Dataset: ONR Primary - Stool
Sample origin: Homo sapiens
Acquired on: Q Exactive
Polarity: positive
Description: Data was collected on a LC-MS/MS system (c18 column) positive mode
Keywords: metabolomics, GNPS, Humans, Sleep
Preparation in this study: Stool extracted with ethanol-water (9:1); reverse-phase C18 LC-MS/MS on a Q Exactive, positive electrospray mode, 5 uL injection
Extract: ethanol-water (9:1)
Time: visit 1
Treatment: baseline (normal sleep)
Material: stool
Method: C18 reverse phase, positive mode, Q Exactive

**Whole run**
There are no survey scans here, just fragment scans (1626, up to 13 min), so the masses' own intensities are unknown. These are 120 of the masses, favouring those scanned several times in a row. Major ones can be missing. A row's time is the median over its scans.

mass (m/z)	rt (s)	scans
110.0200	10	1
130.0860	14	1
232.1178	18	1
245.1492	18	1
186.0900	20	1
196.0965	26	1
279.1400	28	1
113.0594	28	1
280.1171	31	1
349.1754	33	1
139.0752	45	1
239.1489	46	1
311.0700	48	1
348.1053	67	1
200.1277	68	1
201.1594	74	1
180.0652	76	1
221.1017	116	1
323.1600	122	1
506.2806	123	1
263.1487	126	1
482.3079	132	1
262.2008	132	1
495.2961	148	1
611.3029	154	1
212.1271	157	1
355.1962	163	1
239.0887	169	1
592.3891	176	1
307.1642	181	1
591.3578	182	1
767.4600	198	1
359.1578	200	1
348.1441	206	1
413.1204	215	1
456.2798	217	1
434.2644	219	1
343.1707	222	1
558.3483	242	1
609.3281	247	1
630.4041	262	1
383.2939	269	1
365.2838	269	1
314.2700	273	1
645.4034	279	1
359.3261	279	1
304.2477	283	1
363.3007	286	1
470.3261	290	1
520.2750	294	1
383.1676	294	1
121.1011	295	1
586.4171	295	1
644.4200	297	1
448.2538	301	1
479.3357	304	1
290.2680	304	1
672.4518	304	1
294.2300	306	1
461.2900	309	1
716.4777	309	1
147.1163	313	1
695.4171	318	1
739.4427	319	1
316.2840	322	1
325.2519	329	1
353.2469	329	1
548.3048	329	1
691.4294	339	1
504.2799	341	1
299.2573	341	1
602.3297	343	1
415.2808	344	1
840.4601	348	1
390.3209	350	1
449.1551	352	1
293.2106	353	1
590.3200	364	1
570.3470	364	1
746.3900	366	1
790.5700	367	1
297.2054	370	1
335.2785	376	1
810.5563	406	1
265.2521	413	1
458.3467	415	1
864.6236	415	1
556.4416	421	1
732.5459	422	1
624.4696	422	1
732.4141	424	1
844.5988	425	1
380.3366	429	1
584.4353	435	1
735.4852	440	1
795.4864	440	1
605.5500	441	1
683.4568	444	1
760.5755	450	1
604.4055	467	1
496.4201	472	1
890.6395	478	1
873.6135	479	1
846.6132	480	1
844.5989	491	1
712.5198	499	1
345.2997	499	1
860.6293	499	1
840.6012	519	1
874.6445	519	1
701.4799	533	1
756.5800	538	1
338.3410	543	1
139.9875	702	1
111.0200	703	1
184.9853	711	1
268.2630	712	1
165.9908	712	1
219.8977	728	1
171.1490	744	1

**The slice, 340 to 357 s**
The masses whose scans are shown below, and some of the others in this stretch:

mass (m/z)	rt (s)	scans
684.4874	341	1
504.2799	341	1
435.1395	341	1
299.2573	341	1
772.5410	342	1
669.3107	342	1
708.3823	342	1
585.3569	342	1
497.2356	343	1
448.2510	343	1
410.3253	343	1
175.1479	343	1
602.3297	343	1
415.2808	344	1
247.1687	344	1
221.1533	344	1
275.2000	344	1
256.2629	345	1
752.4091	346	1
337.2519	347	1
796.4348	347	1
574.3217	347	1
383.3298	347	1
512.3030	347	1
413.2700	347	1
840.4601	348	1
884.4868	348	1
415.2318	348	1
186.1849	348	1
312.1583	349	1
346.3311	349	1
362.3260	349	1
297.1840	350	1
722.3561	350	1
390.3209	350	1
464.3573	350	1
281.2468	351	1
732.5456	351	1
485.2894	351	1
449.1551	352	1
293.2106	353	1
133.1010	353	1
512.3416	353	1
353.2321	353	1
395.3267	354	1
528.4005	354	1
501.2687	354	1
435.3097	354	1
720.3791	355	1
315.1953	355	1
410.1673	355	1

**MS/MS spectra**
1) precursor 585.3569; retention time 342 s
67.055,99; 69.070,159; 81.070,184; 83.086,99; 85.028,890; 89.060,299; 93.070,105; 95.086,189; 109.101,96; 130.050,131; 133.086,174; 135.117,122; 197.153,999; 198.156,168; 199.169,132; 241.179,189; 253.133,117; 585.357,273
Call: Fragments with one fitting formula: 135.117 C10H15+, 130.050 C5H8NO3+, 109.101 C8H13+, 95.086 C7H11+, 93.070 C7H9+, 89.060 C4H9O2+, 85.028 C4H5O2+, 83.086 C6H11+, 81.070 C6H9+, 69.070 C5H9+, 67.055 C5H7+. Commonly read as 89.060 (polyethylene glycol unit), though other structures fit.

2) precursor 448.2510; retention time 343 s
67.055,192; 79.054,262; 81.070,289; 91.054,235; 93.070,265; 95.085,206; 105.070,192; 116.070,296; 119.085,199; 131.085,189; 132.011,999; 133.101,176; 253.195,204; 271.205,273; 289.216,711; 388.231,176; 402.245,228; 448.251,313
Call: Formula C25H37NO4S ([M+H]+), rings plus double bonds: 8. No structure assigned.
Fragment ions: 448.251 = C25H38NO4S+ precursor; 402.245 = C24H36NO2S+ (CH2O2 lost); 388.231 = C23H34NO2S+ (C2H4O2 lost); 289.216 = C19H29O2+; 271.205 = C19H27O+; 253.195 = C19H25+; 132.011 = C4H6NO2S+; 131.085 = C10H11+; 119.085 = C9H11+; 116.070 = C5H10NO2+; 105.070 = C8H9+; 95.085 = C7H11+; 93.070 = C7H9+; 91.054 = C7H7+; 81.070 = C6H9+; 79.054 = C6H7+; 67.055 = C5H7+

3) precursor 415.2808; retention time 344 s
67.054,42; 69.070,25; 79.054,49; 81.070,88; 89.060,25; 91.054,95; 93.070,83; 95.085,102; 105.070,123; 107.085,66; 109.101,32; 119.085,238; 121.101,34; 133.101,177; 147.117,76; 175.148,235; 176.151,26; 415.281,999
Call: Likely formula C24H40O4 ([M+Na]+, ion C24H40NaO4+). Estimated probability 0.97.
Fragment ions: 415.281 = C24H40NaO4+ precursor; 175.148 = C13H19+; 147.117 = C11H15+; 121.101 = C9H13+; 119.085 = C9H11+; 109.101 = C8H13+; 107.085 = C8H11+; 105.070 = C8H9+; 95.085 = C7H11+; 93.070 = C7H9+; 91.054 = C7H7+; 81.070 = C6H9+; 79.054 = C6H7+; 69.070 = C5H9+; 67.054 = C5H7+

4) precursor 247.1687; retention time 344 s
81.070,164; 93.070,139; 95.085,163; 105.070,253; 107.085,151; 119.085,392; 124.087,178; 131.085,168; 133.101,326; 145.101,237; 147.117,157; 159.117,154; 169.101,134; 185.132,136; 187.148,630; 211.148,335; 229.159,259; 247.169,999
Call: The ion is C16H23O2+. Estimated probability 1.00.
Fragment ions: 247.169 = C16H23O2+ precursor; 229.159 = C16H21O+ (H2O lost); 211.148 = C16H19+ (2 H2O lost); 187.148 = C14H19+ (C2H4O2 lost); 185.132 = C14H17+ (C2H6O2 lost); 169.101 = C13H13+; 159.117 = C12H15+ (C4H8O2 lost); 147.117 = C11H15+; 145.101 = C11H13+; 131.085 = C10H11+; 119.085 = C9H11+; 107.085 = C8H11+; 105.070 = C8H9+; 95.085 = C7H11+; 93.070 = C7H9+; 81.070 = C6H9+

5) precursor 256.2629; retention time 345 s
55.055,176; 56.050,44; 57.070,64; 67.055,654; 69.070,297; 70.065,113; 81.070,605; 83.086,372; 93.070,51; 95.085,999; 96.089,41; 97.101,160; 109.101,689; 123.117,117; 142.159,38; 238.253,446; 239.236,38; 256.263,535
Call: The ion is C16H34NO+. Possibly formed in the source. Estimated probability 1.00.
Fragment ions: 256.263 = C16H34NO+ precursor; 238.253 = C16H32N+ (H2O lost); 123.117 = C9H15+; 109.101 = C8H13+; 97.101 = C7H13+; 95.085 = C7H11+; 93.070 = C7H9+; 83.086 = C6H11+; 81.070 = C6H9+; 70.065 = C4H8N+; 69.070 = C5H9+; 67.055 = C5H7+; 57.070 = C4H9+; 56.050 = C3H6N+; 55.055 = C4H7+

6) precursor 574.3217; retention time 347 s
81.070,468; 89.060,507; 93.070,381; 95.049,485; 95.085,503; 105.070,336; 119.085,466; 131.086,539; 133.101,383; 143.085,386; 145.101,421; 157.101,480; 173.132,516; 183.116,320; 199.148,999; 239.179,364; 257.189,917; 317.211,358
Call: Likely formula C28H44O11 ([M+NH4]+, ion C28H48NO11+). Estimated probability 0.91.
Fragment ions: 317.211 = C20H29O3+; 257.189 = C18H25O+; 239.179 = C18H23+; 199.148 = C15H19+; 183.116 = C14H15+; 173.132 = C13H17+; 157.101 = C12H13+; 145.101 = C11H13+; 143.085 = C11H11+; 131.086 = C10H11+; 119.085 = C9H11+; 105.070 = C8H9+; 95.085 = C7H11+; 95.049 = C6H7O+; 93.070 = C7H9+; 89.060 = C4H9O2+; 81.070 = C6H9+

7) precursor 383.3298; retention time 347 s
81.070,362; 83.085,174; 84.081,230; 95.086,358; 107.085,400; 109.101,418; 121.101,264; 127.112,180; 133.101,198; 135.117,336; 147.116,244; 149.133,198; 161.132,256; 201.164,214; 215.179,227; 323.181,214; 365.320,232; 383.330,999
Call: Precursor loses H2O to 365.320. Fragments with one fitting formula: 161.132 C12H17+, 149.133 C11H17+, 147.116 C11H15+, 135.117 C10H15+, 127.112 C8H15O+, 121.101 C9H13+, 109.101 C8H13+, 107.085 C8H11+, 95.086 C7H11+, 84.081 C5H10N+, 83.085 C6H11+, 81.070 C6H9+. Commonly read as 84.081 (lysine or pipecolate immonium), though other structures fit.

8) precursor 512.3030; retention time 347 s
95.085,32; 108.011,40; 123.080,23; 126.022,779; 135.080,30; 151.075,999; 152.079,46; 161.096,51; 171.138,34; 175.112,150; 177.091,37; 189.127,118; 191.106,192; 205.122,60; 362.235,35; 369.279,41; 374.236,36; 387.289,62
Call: Likely formula C27H45NO6S ([M+H]+, ion C27H46NO6S+). Estimated probability 0.84.
Candidates for C27H45NO6S [M+H]+, with the chance of each: Cc1c(O)cc2c(c1C)OC(C)(CCCC(C)CCCC(C)CCC(=O)NCCS(=O)(=O)O)CC2 (in silico) 17%; not listed 83%
Fragment ions: 387.289 = C25H39O3+; 369.279 = C25H37O2+; 205.122 = C13H17O2+; 191.106 = C12H15O2+; 189.127 = C13H17O+; 175.112 = C12H15O+; 161.096 = C11H13O+; 151.075 = C9H11O2+; 126.022 = C2H8NO3S+

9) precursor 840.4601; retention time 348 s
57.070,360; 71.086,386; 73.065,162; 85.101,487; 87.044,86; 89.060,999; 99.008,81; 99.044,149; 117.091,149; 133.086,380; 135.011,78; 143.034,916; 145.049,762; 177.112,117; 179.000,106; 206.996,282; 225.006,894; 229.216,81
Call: Best ion formula, uncertain: C36H74NO18S+. Estimated probability 0.68.
Fragment ions: 229.216 = C14H29O2+; 225.006 = C6H9O7S+; 206.996 = C6H7O6S+; 179.000 = C5H7O5S+; 177.112 = C8H17O4+; 145.049 = C6H9O4+; 143.034 = C6H7O4+; 135.011 = C4H7O3S+; 117.091 = C6H13O2+; 99.044 = C5H7O2+; 99.008 = C4H3O3+; 89.060 = C4H9O2+; 87.044 = C4H7O2+; 85.101 = C6H13+; 73.065 = C4H9O+; 71.086 = C5H11+; 57.070 = C4H9+

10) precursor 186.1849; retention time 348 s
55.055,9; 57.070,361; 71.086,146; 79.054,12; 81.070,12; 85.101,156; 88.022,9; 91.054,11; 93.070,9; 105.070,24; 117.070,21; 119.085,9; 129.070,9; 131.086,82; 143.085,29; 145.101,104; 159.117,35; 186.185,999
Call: The ion is C11H24NO+. Estimated probability 1.00.
Fragment ions: 186.185 = C11H24NO+ precursor; 85.101 = C6H13+; 71.086 = C5H11+; 57.070 = C4H9+

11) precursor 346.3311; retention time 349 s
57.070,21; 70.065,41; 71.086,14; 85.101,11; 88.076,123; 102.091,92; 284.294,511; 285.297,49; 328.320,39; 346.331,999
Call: Tentatively 2-[2-(2-hydroxyethoxy)ethyl-tetradecylamino]ethanol, CCCCCCCCCCCCCCN(CCO)CCOCCO or a related isomer (C20H43NO3, [M+H]+). Estimated probability 0.54.
Fragment ions: 346.331 = C20H44NO3+ precursor; 328.320 = C20H42NO2+ (H2O lost); 284.294 = C18H38NO+ (C2H6O2 lost); 102.091 = C5H12NO+; 88.076 = C4H10NO+; 70.065 = C4H8N+; 57.070 = C4H9+

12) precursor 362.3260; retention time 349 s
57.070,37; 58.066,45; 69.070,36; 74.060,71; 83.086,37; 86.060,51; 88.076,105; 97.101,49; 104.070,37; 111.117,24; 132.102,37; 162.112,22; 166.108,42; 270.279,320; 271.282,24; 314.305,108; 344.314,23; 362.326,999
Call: The ion is C20H44NO4+. Estimated probability 0.97. Class: Organonitrogen compounds.
Fragment ions: 362.326 = C20H44NO4+ precursor; 314.305 = C19H40NO2+ (CH4O2 lost); 270.279 = C17H36NO+ (C3H8O3 lost); 166.108 = C6H16NO4+; 162.112 = C7H16NO3+; 132.102 = C6H14NO2+; 111.117 = C8H15+; 104.070 = C4H10NO2+; 97.101 = C7H13+; 88.076 = C4H10NO+; 86.060 = C4H8NO+; 83.086 = C6H11+; 74.060 = C3H8NO+; 69.070 = C5H9+; 58.066 = C3H8N+; 57.070 = C4H9+

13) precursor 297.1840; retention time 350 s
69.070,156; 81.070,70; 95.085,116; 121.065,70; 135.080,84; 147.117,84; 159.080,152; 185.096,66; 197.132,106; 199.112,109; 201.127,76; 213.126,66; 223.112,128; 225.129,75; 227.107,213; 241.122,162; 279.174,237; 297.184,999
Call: The ion is C20H25O2+. Estimated probability 1.00.
Fragment ions: 297.184 = C20H25O2+ precursor; 279.174 = C20H23O+ (H2O lost); 241.122 = C16H17O2+ (C4H8 lost); 227.107 = C15H15O2+ (C5H10 lost); 223.112 = C16H15O+ (C4H10O lost); 201.127 = C14H17O+ (C6H8O lost); 199.112 = C14H15O+ (C6H10O lost); 197.132 = C15H17+; 185.096 = C13H13O+; 159.080 = C11H11O+; 147.117 = C11H15+; 135.080 = C9H11O+; 121.065 = C8H9O+; 95.085 = C7H11+; 81.070 = C6H9+; 69.070 = C5H9+

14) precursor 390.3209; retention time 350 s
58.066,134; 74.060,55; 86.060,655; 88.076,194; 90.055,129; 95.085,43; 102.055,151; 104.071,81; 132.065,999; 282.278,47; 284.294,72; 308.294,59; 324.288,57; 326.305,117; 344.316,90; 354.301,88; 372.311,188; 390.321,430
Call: Likely formula C21H43NO5 ([M+H]+, ion C21H44NO5+). Estimated probability 0.98.
Candidates for C21H43NO5 [M+H]+, with the chance of each: CCCCCCCCCCCCCCC(O)C(O)C(CO)NC(C)C(=O)O (in silico) 18%; not listed 82%
Fragment ions: 390.321 = C21H44NO5+ precursor; 372.311 = C21H42NO4+ (H2O lost); 354.301 = C21H40NO3+ (2 H2O lost); 344.316 = C20H42NO3+ (CH2O2 lost); 326.305 = C20H40NO2+ (CH2O2 + H2O lost); 308.294 = C20H38NO+; 284.294 = C18H38NO+; 282.278 = C18H36NO+; 132.065 = C5H10NO3+; 104.071 = C4H10NO2+; 102.055 = C4H8NO2+; 95.085 = C7H11+; 90.055 = C3H8NO2+; 88.076 = C4H10NO+; 86.060 = C4H8NO+; 74.060 = C3H8NO+; 58.066 = C3H8N+

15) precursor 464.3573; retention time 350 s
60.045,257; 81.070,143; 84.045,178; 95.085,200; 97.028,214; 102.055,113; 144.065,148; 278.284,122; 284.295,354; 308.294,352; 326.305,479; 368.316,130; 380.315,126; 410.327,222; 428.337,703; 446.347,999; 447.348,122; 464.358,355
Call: Likely formula C24H49NO7 ([M+H]+, ion C24H50NO7+). Estimated probability 0.97.
Fragment ions: 464.358 = C24H50NO7+ precursor; 446.347 = C24H48NO6+ (H2O lost); 428.337 = C24H46NO5+ (2 H2O lost); 410.327 = C24H44NO4+ (3 H2O lost); 380.315 = C23H42NO3+; 368.316 = C22H42NO3+; 326.305 = C20H40NO2+; 284.295 = C18H38NO+; 144.065 = C6H10NO3+; 102.055 = C4H8NO2+; 97.028 = C5H5O2+; 95.085 = C7H11+; 84.045 = C4H6NO+; 81.070 = C6H9+; 60.045 = C2H6NO+

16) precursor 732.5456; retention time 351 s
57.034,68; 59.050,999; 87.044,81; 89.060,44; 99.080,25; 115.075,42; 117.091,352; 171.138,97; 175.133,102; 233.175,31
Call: PPG (12), CC(O)COC(C)COC(C)COC(C)COC(C)COC(C)COC(C)COC(C)COC(C)COC(C)COC(C)COC(C)CO; C36H74O13, [M+NH4]+. No standard was run. Estimated probability 0.94.
Candidates for C36H74O13 [M+NH4]+, with the chance of each: PPG (12), CC(O)COC(C)COC(C)COC(C)COC(C)COC(C)COC(C)COC(C)COC(C)COC(C)COC(C)COC(C)CO 94%; not listed 6%
Fragment ions: 175.133 = C9H19O3+; 171.138 = C10H19O2+; 117.091 = C6H13O2+; 115.075 = C6H11O2+; 89.060 = C4H9O2+ from *COC(C)CO; 87.044 = C4H7O2+; 59.050 = C3H7O+; 57.034 = C3H5O+

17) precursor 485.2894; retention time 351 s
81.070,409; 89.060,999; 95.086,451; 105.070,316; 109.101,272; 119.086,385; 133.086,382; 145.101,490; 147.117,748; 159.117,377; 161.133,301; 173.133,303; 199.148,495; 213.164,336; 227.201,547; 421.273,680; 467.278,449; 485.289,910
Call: The ion is C29H41O6+. Estimated probability 0.93.
Fragment ions: 485.289 = C29H41O6+ precursor; 467.278 = C29H39O5+ (H2O lost); 421.273 = C28H37O3+ (CH2O2 + H2O lost); 227.201 = C14H27O2+; 213.164 = C16H21+; 199.148 = C15H19+; 173.133 = C13H17+; 161.133 = C12H17+; 159.117 = C12H15+; 147.117 = C11H15+; 145.101 = C11H13+; 119.086 = C9H11+; 109.101 = C8H13+; 105.070 = C8H9+; 95.086 = C7H11+; 81.070 = C6H9+

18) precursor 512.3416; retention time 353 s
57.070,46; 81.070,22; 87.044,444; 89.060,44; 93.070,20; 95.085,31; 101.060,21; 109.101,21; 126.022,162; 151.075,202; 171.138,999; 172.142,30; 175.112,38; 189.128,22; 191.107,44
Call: Likely formula C24H46O10 ([M+NH4]+, ion C24H50NO10+). Estimated probability 0.94. Class: Fatty Acyls.
Candidates for C24H46O10 [M+NH4]+, with the chance of each: CCCCCCCC(=O)OCCOCCOCCOCCOCCOCCOCCOC(C)=O 21%; CCCCC(CC)C(=O)OCCOCCOCCOCCOCCOCCOCCOC(C)=O 11%; CCCCCCCC(=O)OCCOCCOCCOCCOCCOCCOCCC(=O)OC 9%; not listed 59%
Fragment ions: 191.107 = C12H15O2+; 171.138 = C10H19O2+; 151.075 = C9H11O2+; 89.060 = C4H9O2+; 87.044 = C4H7O2+; 57.070 = C4H9+

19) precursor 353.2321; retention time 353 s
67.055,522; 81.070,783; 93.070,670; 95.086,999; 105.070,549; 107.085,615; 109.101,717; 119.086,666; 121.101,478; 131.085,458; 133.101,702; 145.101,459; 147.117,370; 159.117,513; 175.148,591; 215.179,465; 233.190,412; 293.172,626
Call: Likely formula C20H32O5 ([M+H]+, ion C20H33O5+). Estimated probability 0.92.
Fragment ions: 233.190 = C16H25O+; 215.179 = C16H23+; 175.148 = C13H19+; 159.117 = C12H15+; 147.117 = C11H15+; 145.101 = C11H13+; 131.085 = C10H11+; 121.101 = C9H13+; 119.086 = C9H11+; 109.101 = C8H13+; 107.085 = C8H11+; 105.070 = C8H9+; 95.086 = C7H11+; 93.070 = C7H9+; 81.070 = C6H9+; 67.055 = C5H7+

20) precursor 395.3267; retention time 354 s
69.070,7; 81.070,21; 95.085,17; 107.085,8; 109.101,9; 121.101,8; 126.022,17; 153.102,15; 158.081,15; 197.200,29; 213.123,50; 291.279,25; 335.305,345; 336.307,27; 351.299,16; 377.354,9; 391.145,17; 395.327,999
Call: Best ion formula, uncertain: C23H43N2O3+. Estimated probability 0.61.
Fragment ions: 395.327 = C23H43N2O3+ precursor; 335.305 = C21H39N2O+ (C2H4O2 lost); 291.279 = C19H35N2+; 213.123 = C10H17N2O3+; 197.200 = C12H25N2+; 158.081 = C7H12NO3+; 153.102 = C8H13N2O+; 95.085 = C7H11+; 81.070 = C6H9+

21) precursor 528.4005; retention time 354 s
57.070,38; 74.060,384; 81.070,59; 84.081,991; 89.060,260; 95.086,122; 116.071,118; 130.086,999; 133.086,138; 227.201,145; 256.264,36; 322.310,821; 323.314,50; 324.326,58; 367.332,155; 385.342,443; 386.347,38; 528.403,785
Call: Fragments with one fitting formula: 130.086 C6H12NO2+, 116.071 C5H10NO2+, 95.086 C7H11+, 89.060 C4H9O2+, 84.081 C5H10N+, 81.070 C6H9+, 74.060 C3H8NO+. Commonly read as 89.060 (polyethylene glycol unit), 84.081 (lysine or pipecolate immonium), though other structures fit. Candidate ion formulas, none certain: C28H54N3O6+ 0.27.

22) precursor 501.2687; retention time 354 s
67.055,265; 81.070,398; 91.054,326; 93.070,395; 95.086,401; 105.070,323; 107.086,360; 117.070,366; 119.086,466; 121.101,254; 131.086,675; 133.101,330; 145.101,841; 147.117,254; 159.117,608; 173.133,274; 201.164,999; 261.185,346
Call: Best ion formula, uncertain: C25H41O10+. Estimated probability 0.59.
Fragment ions: 261.185 = C17H25O2+; 201.164 = C15H21+; 173.133 = C13H17+; 159.117 = C12H15+; 147.117 = C11H15+; 145.101 = C11H13+; 131.086 = C10H11+; 121.101 = C9H13+; 119.086 = C9H11+; 117.070 = C9H9+; 107.086 = C8H11+; 105.070 = C8H9+; 95.086 = C7H11+; 93.070 = C7H9+; 91.054 = C7H7+; 81.070 = C6H9+; 67.055 = C5H7+

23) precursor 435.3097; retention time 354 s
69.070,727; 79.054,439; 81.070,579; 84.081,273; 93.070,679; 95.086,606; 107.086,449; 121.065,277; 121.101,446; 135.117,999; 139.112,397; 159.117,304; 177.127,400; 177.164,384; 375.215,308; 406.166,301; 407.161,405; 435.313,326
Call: Fragments with one fitting formula: 139.112 C9H15O+, 135.117 C10H15+, 121.101 C9H13+, 121.065 C8H9O+, 107.086 C8H11+, 95.086 C7H11+, 93.070 C7H9+, 84.081 C5H10N+, 81.070 C6H9+, 79.054 C6H7+, 69.070 C5H9+. Commonly read as 84.081 (lysine or pipecolate immonium), though other structures fit.

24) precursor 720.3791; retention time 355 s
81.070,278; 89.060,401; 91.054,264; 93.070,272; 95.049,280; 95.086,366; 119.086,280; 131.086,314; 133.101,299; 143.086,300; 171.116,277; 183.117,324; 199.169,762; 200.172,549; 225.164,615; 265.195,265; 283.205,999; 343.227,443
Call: Candidate ion formulas, none certain: C34H58NO15+ 0.71. The first would be C34H54O15 as [M+NH4]+. Assuming C34H58NO15+: peaks explained: 343.227 C22H31O3+, 283.205 C20H27O+, 265.195 C20H25+, 225.164 C17H21+, 199.169 C12H23O2+, 183.117 C14H15+, 171.116 C13H15+, 143.086 C11H11+, 131.086 C10H11+, 119.086 C9H11+, 95.086 C7H11+, 95.049 C6H7O+, 93.070 C7H9+, 91.054 C7H7+, 89.060 C4H9O2+, 81.070 C6H9+.

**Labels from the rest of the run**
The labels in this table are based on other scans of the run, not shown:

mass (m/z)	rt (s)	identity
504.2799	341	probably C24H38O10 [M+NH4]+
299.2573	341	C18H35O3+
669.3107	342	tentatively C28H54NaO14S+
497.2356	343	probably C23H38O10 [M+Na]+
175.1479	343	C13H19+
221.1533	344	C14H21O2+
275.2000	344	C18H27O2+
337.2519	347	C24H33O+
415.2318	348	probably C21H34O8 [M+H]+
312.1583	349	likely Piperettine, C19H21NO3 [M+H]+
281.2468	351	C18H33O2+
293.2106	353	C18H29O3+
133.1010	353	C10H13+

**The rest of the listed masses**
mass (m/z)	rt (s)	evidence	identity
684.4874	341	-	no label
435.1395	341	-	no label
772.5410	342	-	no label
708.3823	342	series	probably an ethoxylated polymer, in a series with steps of C2H4O
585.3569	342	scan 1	no label
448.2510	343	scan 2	probably C25H37NO4S [M+H]+
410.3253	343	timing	probably [M+NH4]+ of the molecule that gives 415.2808 (C24H40O4)
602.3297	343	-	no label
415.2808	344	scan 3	probably C24H40O4 [M+Na]+
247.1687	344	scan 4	C16H23O2+
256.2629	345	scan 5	C16H34NO+
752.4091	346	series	probably an ethoxylated polymer, in a series with steps of C2H4O
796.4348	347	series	probably an ethoxylated polymer, in a series with steps of C2H4O
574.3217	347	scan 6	probably C28H44O11 [M+NH4]+
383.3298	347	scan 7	no label
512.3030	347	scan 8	probably C27H45NO6S [M+H]+
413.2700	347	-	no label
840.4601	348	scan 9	tentatively C36H74NO18S+, in a PEG-type series, so probably a contaminant
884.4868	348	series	probably an ethoxylated polymer, in a series with steps of C2H4O
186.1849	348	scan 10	C11H24NO+
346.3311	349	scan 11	tentatively 2-[2-(2-hydroxyethoxy)ethyl-tetradecylamino]ethanol or an isomer, C20H43NO3 [M+H]+, usually a lab contaminant
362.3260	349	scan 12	C20H44NO4+
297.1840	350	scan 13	C20H25O2+
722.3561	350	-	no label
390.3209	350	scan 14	probably C21H43NO5 [M+H]+
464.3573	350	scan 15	probably C24H49NO7 [M+H]+
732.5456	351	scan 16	PPG (12), C36H74O13 [M+NH4]+, usually a lab contaminant
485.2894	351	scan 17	C29H41O6+
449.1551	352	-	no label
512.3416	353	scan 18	probably C24H46O10 [M+NH4]+
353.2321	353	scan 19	probably C20H32O5 [M+H]+
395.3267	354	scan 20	tentatively C23H43N2O3+
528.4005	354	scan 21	no label
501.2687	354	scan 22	tentatively C25H41O10+
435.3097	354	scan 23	no label
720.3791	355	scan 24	no label
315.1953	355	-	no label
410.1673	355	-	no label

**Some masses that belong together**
- At 344 s, 2 masses probably come from one molecule, C24H40O4: 415.2808 [M+Na]+ and 410.3253 [M+NH4]+.